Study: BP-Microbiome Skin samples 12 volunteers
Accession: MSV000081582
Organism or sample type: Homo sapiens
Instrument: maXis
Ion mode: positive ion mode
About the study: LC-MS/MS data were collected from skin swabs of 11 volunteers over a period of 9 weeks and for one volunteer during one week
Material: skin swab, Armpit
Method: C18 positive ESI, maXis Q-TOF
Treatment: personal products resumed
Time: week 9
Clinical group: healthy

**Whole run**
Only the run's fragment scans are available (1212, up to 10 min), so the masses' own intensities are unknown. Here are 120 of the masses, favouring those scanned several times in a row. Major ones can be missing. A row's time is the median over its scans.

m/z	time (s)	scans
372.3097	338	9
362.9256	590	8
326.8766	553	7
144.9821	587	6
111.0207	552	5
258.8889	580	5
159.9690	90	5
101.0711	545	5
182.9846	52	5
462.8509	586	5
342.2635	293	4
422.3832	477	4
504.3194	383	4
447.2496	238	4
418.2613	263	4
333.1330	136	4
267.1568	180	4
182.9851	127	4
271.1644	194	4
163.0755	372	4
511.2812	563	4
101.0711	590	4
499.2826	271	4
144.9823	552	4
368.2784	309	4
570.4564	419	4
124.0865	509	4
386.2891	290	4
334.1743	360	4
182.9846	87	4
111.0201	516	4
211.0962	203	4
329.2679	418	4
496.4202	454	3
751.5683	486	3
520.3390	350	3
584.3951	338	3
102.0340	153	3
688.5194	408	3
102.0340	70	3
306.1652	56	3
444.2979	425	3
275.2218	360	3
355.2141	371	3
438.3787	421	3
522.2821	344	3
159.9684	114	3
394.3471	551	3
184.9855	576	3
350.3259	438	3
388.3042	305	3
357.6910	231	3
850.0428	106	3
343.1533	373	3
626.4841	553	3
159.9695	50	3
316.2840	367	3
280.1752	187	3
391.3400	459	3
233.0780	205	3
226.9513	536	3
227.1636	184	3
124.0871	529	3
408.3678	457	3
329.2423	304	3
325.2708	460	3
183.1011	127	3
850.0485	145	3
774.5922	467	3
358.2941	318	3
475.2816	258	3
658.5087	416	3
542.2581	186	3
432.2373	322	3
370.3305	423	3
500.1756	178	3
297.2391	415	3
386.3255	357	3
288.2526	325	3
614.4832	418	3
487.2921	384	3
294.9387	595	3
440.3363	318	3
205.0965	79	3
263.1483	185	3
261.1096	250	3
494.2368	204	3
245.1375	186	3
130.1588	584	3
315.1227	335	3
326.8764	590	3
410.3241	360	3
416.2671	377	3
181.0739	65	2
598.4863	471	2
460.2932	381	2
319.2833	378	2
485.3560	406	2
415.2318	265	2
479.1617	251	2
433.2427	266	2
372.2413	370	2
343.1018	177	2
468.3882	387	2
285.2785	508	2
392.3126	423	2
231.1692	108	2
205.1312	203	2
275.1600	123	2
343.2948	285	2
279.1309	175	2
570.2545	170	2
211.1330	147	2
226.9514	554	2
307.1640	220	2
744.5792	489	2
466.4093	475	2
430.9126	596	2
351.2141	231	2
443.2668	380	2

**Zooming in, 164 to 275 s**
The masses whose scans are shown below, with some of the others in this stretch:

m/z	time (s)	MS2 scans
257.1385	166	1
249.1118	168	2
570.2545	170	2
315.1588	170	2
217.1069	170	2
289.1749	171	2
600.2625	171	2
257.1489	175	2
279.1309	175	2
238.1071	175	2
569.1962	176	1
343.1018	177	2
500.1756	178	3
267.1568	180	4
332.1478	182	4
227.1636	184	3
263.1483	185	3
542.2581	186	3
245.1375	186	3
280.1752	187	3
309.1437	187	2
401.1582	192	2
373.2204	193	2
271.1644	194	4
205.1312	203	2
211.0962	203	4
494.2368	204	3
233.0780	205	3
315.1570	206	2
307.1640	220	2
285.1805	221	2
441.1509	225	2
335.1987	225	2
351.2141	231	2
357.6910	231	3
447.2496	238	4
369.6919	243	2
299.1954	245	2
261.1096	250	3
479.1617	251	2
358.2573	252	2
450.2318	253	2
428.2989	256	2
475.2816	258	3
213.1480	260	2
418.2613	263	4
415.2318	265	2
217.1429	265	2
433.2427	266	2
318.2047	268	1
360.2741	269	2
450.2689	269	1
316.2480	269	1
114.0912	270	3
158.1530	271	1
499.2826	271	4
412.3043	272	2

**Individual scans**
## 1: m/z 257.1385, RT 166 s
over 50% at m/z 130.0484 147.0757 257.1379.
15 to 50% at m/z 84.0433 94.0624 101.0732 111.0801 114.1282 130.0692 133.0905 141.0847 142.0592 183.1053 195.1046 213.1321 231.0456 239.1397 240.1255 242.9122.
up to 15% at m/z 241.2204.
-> Precursor loses C6H10O4 to 111.0801. Fragments with one fitting formula: 114.1282 C7H16N+.

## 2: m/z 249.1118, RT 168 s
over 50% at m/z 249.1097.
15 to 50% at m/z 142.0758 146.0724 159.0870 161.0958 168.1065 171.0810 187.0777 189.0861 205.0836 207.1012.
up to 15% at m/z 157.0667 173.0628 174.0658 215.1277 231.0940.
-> Ion formula probably C14H17O4+.

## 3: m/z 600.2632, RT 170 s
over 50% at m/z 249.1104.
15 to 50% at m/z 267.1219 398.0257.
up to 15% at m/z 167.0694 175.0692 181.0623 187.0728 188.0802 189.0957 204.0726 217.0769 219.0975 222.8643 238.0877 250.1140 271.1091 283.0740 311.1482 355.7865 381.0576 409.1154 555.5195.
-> Likely Lyoniresinol 9'-glucoside, COc1cc(C2c3c(cc(OC)c(O)c3OC)CC(CO)C2COC2OC(CO)C(O)C(O)C2O)cc(OC)c1O or a close isomer (C28H38O13, [M+NH4]+). Likely class: Lignan glycosides.
Chance of each structure for C28H38O13 [M+NH4]+: Lyoniresinol 9'-glucoside, COc1cc(C2c3c(cc(OC)c(O)c3OC)CC(CO)C2COC2OC(CO)C(O)C(O)C2O)cc(OC)c1O, p=0.32 | 5,5'-Dimethoxylariciresinol 4-O-glucoside, COc1cc(CC2COC(c3cc(OC)c(OC4OC(CO)C(O)C(O)C4O)c(OC)c3)C2CO)cc(OC)c1O, p=0.08 | COc1cc(C2c3c(cc(OC)c(OC)c3O)CC(CO)C2COC2OC(CO)C(O)C(O)C2O)cc(OC)c1O, p=0.05 | Lyoniresinol 9-glucoside, COc1cc(C2c3c(cc(OC)c(O)c3OC)CC(COC3OC(CO)C(O)C(O)C3O)C2CO)cc(OC)c1O, p=0.05 | COc1cc(C2c3cc(OC)c(O)c(OC)c3CC(CO)C2COC2OC(CO)C(O)C(O)C2O)cc(OC)c1O, p=0.04 | something else, p=0.46
Peak assignments: m/z 167.0694 C9H11O3+ | m/z 238.0877 C15H12NO2+ | m/z 249.1104 C14H17O4+ | m/z 267.1219 C14H19O5+ | m/z 271.1091 C20H15O+ | m/z 283.0740 C20H11O2+ | m/z 311.1482 C16H23O6+ | m/z 409.1154 C19H21O10+ loss of C9H21NO3

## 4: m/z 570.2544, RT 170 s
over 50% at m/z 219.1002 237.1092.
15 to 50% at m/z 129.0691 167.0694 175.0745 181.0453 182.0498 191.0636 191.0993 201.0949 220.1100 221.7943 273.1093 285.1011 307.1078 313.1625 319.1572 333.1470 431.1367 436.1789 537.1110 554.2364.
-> The ion is C27H40NO12+. A better scan would help confirm this.

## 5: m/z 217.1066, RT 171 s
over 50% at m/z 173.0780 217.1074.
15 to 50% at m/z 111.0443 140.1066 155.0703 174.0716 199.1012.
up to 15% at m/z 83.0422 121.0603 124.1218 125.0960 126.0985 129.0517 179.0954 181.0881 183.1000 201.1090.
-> The ion is C10H17O5+. A better scan would help confirm this.

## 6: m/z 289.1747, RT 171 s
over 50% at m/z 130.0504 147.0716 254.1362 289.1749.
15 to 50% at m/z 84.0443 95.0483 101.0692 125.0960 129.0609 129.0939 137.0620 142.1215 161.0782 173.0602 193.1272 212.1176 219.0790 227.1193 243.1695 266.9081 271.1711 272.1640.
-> Likely formula C13H24N2O5 ([M+H]+, ion C13H25N2O5+).

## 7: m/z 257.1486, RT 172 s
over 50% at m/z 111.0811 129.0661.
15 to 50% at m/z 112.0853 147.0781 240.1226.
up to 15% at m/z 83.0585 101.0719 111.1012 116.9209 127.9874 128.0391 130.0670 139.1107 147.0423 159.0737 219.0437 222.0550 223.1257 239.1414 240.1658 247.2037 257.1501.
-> Likely formula C12H20N2O4 ([M+H]+, ion C12H21N2O4+). Likely class: Carboxylic acids and derivatives. A better scan would help confirm this.
Chance of each structure for C12H20N2O4 [M+H]+: N(2)-[(2E)-3-methylhex-2-enoyl]-glutamine, CCCC(C)=CC(=O)NC(CCC(N)=O)C(=O)O, p=0.12 | 5-amino-2-(hept-2-enoylamino)-5-oxopentanoic acid, CCCCC=CC(=O)NC(CCC(N)=O)C(=O)O (in silico), p=0.09 | something else, p=0.79
Peak assignments: m/z 101.0719 C4H9N2O+ loss of C8H12O3 | m/z 111.0811 C7H11O+ loss of C5H10N2O3 | m/z 129.0661 C5H9N2O2+ loss of C7H12O2 | m/z 139.1107 C9H15O+ loss of C3H6N2O3 | m/z 240.1226 C12H18NO4+ loss of NH3 | m/z 257.1501 precursor

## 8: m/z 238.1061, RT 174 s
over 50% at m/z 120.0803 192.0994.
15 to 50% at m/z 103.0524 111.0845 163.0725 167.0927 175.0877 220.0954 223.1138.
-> Likely formula C12H15NO4 ([M+H]+, ion C12H16NO4+).

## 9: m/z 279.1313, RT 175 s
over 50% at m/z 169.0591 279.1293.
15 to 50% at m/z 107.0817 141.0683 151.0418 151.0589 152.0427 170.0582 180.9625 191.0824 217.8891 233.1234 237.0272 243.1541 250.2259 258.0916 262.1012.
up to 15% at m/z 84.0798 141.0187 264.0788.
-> Appears at about the same time as scan 7, and together they fit one molecule, C12H20N2O4, as [M+H]+ there and [M+Na]+ here. The ion is then C12H20N2NaO4+.

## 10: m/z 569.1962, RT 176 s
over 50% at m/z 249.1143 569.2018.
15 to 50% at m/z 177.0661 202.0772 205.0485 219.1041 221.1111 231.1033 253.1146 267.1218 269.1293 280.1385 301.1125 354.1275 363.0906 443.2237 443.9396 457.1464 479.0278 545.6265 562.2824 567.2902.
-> Formula candidates: C18H38N2O16P+, score 0.08.

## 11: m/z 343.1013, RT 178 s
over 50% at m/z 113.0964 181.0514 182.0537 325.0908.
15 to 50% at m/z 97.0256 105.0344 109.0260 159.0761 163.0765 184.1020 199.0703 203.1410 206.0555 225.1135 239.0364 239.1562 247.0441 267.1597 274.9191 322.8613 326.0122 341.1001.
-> Precursor loses H2O to 325.0908. Formula candidates: C14H14F3N4O3+, score 0.21.

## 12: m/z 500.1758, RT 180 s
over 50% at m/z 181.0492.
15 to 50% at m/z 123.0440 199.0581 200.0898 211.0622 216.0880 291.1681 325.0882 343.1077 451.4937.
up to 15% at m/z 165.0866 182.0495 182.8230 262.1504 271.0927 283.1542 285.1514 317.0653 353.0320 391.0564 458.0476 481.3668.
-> Ion formula probably C22H30NO12+.
Peak assignments: m/z 123.0440 C7H7O2+ | m/z 181.0492 C9H9O4+ | m/z 199.0581 C9H11O5+ | m/z 200.0898 C9H14NO4+ | m/z 216.0880 C9H14NO5+ | m/z 283.1542 C15H23O5+

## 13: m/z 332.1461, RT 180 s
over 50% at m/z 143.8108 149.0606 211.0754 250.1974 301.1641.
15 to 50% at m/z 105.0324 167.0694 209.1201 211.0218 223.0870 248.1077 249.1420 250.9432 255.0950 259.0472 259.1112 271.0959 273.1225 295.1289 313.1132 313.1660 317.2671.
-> Ion formula probably C18H22NO5+. A better scan would help confirm this. Some main peaks are unassigned, so the spectrum may be mixed.

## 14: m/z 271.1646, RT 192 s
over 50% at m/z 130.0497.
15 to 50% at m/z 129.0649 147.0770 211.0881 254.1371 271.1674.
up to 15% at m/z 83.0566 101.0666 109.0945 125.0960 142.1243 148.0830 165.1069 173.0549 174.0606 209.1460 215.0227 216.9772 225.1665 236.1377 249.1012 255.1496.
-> Likely formula C13H22N2O4 ([M+H]+, ion C13H23N2O4+). Likely class: Carboxylic acids and derivatives.
Peak assignments: m/z 125.0960 C8H13O+ loss of C5H10N2O3 | m/z 129.0649 C5H9N2O2+ loss of C8H14O2 | m/z 130.0497 C5H8NO3+ loss of C8H15NO | m/z 147.0770 C5H11N2O3+ loss of C8H12O | m/z 173.0549 C6H9N2O4+ loss of C7H14 | m/z 254.1371 C13H20NO4+ loss of NH3 | m/z 271.1674 precursor

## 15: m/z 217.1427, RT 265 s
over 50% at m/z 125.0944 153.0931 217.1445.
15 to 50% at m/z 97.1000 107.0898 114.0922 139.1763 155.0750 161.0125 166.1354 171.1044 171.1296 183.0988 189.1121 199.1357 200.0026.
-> Ion formula probably C11H21O4+. Some main peaks are unassigned, so the spectrum may be mixed.

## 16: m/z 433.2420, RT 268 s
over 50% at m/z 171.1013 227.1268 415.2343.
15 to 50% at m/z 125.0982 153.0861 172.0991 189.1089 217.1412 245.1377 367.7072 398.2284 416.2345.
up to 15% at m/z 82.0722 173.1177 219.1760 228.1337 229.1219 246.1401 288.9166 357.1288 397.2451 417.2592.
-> Ion formula probably C21H37O9+.
Peak assignments: m/z 171.1013 C9H15O3+ | m/z 173.1177 C9H17O3+ | m/z 217.1412 C11H21O4+ | m/z 219.1760 C15H23O+ | m/z 227.1268 C12H19O4+ | m/z 229.1219 C15H17O2+ | m/z 245.1377 C12H21O5+ loss of C9H16O4 | m/z 415.2343 C21H35O8+ loss of H2O

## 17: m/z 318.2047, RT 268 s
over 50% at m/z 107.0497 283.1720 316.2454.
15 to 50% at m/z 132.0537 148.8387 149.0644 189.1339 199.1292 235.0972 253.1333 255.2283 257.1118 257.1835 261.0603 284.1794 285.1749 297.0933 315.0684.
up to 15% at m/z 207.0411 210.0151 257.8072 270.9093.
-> Ion formula probably C19H28NO3+. A better scan would help confirm this. Some main peaks are unassigned, so the spectrum may be mixed.

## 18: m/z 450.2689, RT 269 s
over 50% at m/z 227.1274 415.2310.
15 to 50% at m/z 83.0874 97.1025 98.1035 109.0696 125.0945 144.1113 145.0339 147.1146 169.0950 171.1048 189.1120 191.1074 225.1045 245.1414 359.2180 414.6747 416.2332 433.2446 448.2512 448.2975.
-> The ion is C21H40NO9+. A better scan would help confirm this.

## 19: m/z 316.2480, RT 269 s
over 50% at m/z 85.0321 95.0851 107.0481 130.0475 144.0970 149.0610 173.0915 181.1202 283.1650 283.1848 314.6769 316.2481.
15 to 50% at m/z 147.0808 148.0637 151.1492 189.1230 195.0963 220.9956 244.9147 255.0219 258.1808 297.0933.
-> Ion formula probably C17H34NO4+. A better scan would help confirm this. Some main peaks are unassigned, so the spectrum may be mixed.

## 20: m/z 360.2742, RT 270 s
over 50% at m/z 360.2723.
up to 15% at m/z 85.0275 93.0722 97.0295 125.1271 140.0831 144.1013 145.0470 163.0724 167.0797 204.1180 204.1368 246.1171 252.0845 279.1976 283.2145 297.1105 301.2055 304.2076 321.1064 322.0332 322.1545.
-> Level 3: CAR 12:0;O | C19H37NO5 | [M+H]+. The places of the oxygens and of any double bond are not determined.
Peak assignments: m/z 85.0275 C4H5O2+ | m/z 97.0295 C5H5O2+ | m/z 144.1013 C7H14NO2+ | m/z 279.1976 C17H27O3+ | m/z 360.2723 precursor

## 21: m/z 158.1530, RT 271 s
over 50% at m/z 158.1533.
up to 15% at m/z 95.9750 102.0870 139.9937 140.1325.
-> Ion formula probably C9H20NO+. A better scan would help confirm this.

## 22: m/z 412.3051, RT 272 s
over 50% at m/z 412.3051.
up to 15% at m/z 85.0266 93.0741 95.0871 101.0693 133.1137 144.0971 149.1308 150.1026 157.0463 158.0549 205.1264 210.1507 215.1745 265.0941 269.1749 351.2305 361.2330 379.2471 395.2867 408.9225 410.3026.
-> Ion formula probably C23H42NO5+. A better scan would help confirm this.

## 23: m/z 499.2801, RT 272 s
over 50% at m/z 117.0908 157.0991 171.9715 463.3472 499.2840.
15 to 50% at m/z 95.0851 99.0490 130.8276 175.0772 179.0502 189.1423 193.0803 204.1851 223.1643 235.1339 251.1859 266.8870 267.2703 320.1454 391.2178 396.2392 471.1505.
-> Ion formula probably C25H43N2O6S+. A better scan would help confirm this.
Peak assignments: m/z 95.0851 C7H11+ | m/z 117.0908 C6H13O2+ | m/z 175.0772 C8H15O2S+ | m/z 179.0502 C13H7O+ | m/z 189.1423 C9H21N2S+ | m/z 223.1643 C9H23N2O4+ | m/z 251.1859 C12H27O5+ | m/z 267.2703 C18H35O+ | m/z 499.2840 precursor

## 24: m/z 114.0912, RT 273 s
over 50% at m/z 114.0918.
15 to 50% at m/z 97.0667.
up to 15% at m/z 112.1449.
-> The ion is C6H12NO+. A better scan would help confirm this.

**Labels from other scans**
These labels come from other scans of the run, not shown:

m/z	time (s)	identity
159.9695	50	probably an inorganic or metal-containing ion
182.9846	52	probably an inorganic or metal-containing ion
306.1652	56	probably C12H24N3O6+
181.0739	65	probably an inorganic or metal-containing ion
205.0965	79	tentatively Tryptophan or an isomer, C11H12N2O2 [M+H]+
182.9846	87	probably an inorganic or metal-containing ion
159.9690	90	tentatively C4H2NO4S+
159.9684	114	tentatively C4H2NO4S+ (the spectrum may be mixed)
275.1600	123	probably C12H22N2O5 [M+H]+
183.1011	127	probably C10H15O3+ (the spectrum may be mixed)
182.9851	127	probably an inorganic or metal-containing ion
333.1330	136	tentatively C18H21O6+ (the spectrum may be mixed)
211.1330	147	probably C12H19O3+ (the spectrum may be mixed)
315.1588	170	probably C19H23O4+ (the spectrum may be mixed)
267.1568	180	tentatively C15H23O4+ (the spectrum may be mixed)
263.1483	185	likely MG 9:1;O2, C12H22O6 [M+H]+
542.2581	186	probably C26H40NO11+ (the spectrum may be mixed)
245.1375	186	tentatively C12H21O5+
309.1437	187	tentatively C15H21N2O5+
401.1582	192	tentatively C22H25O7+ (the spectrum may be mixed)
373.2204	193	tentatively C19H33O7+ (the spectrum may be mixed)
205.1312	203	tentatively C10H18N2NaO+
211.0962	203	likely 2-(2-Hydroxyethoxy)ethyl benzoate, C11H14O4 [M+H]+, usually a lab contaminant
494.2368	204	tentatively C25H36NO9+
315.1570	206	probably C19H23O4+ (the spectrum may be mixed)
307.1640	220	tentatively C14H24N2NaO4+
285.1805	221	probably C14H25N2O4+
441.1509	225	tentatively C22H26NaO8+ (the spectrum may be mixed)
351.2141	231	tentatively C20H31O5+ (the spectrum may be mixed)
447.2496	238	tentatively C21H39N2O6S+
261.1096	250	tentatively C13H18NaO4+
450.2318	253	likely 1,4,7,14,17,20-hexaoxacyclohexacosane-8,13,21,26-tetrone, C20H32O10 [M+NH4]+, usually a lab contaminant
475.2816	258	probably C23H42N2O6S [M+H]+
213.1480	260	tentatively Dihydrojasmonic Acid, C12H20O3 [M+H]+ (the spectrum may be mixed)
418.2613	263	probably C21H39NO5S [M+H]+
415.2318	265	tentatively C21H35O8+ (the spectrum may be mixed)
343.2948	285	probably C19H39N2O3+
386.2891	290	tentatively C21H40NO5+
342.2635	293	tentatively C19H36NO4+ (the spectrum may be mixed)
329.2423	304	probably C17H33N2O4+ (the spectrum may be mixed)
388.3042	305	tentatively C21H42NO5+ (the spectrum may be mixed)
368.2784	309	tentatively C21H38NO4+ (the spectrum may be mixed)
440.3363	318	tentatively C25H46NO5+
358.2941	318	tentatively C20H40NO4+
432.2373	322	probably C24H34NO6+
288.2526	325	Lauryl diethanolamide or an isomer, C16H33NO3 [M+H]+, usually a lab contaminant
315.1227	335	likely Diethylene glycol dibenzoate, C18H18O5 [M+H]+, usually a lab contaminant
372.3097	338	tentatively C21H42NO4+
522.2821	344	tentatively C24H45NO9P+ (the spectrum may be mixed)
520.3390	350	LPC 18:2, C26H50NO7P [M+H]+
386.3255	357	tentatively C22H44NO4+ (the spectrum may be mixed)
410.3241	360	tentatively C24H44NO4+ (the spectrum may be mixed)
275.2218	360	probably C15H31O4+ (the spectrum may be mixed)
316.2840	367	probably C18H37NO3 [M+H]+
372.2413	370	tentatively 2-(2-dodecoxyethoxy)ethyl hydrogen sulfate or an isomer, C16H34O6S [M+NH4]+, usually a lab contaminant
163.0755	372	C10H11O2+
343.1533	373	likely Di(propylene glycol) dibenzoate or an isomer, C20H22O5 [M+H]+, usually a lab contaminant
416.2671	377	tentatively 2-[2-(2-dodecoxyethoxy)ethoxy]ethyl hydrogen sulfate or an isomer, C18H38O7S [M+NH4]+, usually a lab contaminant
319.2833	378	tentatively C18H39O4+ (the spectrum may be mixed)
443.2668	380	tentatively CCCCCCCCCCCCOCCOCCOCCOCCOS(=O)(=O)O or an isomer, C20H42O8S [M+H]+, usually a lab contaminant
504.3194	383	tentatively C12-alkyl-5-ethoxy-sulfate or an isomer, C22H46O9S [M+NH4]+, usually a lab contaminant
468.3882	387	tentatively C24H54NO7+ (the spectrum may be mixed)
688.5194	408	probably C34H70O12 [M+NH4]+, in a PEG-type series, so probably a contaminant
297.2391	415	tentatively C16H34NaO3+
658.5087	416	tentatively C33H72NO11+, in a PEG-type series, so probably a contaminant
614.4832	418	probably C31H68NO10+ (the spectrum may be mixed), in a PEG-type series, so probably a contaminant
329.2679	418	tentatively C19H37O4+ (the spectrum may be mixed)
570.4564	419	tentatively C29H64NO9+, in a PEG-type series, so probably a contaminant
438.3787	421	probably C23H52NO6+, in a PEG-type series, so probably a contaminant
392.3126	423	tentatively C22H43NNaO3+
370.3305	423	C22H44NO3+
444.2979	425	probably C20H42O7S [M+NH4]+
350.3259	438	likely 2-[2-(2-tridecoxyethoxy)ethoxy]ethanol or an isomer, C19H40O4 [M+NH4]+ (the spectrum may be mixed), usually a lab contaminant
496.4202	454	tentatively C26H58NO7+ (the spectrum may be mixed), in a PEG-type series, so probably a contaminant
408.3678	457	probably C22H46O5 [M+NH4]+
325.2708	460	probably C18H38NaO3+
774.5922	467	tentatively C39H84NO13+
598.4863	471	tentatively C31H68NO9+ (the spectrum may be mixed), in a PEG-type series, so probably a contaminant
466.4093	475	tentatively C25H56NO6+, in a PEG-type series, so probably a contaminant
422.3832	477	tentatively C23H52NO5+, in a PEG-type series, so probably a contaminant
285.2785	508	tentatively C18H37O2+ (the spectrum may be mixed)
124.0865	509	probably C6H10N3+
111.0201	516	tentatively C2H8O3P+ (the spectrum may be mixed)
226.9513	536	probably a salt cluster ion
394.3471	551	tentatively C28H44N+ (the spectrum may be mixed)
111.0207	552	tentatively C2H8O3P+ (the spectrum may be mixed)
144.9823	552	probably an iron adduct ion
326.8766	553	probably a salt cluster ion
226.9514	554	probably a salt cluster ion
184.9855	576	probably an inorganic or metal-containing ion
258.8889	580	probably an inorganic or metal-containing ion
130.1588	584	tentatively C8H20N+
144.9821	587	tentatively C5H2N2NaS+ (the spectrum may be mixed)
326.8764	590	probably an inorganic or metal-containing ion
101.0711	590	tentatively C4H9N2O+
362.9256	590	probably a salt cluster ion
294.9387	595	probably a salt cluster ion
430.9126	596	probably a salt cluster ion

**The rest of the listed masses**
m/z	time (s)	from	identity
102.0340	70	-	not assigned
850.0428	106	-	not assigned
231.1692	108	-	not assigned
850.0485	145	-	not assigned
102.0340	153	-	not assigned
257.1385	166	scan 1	not assigned
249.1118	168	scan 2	tentatively C14H17O4+
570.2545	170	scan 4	probably C27H40NO12+
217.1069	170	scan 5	probably C10H17O5+
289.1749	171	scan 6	probably C13H24N2O5 [M+H]+
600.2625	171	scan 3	likely Lyoniresinol 9'-glucoside or an isomer, C28H38O13 [M+NH4]+
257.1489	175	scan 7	probably C12H20N2O4 [M+H]+
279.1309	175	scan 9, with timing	probably [M+Na]+ of the molecule that gives 257.1489 (C12H20N2O4)
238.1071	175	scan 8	probably C12H15NO4 [M+H]+
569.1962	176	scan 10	not assigned
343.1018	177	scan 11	not assigned
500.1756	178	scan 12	tentatively C22H30NO12+
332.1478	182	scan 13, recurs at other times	tentatively C18H22NO5+ (the spectrum may be mixed) (perhaps background, or a peak's tail)
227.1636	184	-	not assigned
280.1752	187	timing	probably [M+NH4]+ of the molecule that gives 263.1483 (likely MG 9:1;O2)
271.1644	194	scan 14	probably C13H22N2O4 [M+H]+
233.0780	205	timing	probably [M+Na]+ of the molecule that gives 211.0962 (likely 2-(2-Hydroxyethoxy)ethyl benzoate), usually a lab contaminant
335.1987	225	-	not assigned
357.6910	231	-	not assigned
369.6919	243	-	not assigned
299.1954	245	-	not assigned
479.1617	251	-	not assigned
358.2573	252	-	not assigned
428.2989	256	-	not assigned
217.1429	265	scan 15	tentatively C11H21O4+ (the spectrum may be mixed)
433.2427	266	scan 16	tentatively C21H37O9+
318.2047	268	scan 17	tentatively C19H28NO3+ (the spectrum may be mixed)
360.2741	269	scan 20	CAR 12:0;O, C19H37NO5 [M+H]+
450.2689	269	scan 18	probably C21H40NO9+
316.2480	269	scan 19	tentatively C17H34NO4+ (the spectrum may be mixed)
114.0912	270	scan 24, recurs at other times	probably C6H12NO+ (perhaps background, or a peak's tail)
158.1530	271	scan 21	tentatively C9H20NO+
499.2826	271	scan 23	tentatively C25H43N2O6S+
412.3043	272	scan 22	tentatively C23H42NO5+
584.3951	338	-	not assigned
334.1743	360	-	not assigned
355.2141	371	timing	probably [M+H]+ of the molecule that gives 372.2413 (tentatively 2-(2-dodecoxyethoxy)ethyl hydrogen sulfate or an isomer), usually a lab contaminant
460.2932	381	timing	probably [M+NH4]+ of the molecule that gives 443.2668 (tentatively CCCCCCCCCCCCOCCOCCOCCOCCOS(=O)(=O)O or an isomer), usually a lab contaminant
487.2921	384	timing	probably [M+H]+ of the molecule that gives 504.3194 (tentatively C12-alkyl-5-ethoxy-sulfate or an isomer), usually a lab contaminant
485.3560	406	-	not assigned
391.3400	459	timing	probably [M+H]+ of the molecule that gives 408.3678 (C22H46O5)
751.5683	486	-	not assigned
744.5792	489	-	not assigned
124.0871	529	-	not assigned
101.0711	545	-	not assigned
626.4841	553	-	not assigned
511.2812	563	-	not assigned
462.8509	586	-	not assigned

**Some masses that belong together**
- At 175 s, 2 masses probably come from one molecule, C12H20N2O4: 257.1489 [M+H]+ and 279.1309 [M+Na]+.
- At 185 s, 2 masses probably come from one molecule, likely MG 9:1;O2 (C12H22O6): 263.1483 [M+H]+ and 280.1752 [M+NH4]+.
- At 203 s, 2 masses probably come from one molecule, likely 2-(2-Hydroxyethoxy)ethyl benzoate (C11H14O4), usually a lab contaminant: 211.0962 [M+H]+ and 233.0780 [M+Na]+.
- At 370 s, 2 masses probably come from one molecule, tentatively 2-(2-dodecoxyethoxy)ethyl hydrogen sulfate or an isomer (C16H34O6S), usually a lab contaminant: 372.2413 [M+NH4]+ and 355.2141 [M+H]+.
- At 380 s, 2 masses probably come from one molecule, tentatively CCCCCCCCCCCCOCCOCCOCCOCCOS(=O)(=O)O or an isomer (C20H42O8S), usually a lab contaminant: 443.2668 [M+H]+ and 460.2932 [M+NH4]+.
- At 383 s, 2 masses probably come from one molecule, tentatively C12-alkyl-5-ethoxy-sulfate or an isomer (C22H46O9S), usually a lab contaminant: 504.3194 [M+NH4]+ and 487.2921 [M+H]+.
- At 457 s, 2 masses probably come from one molecule, C22H46O5: 408.3678 [M+NH4]+ and 391.3400 [M+H]+.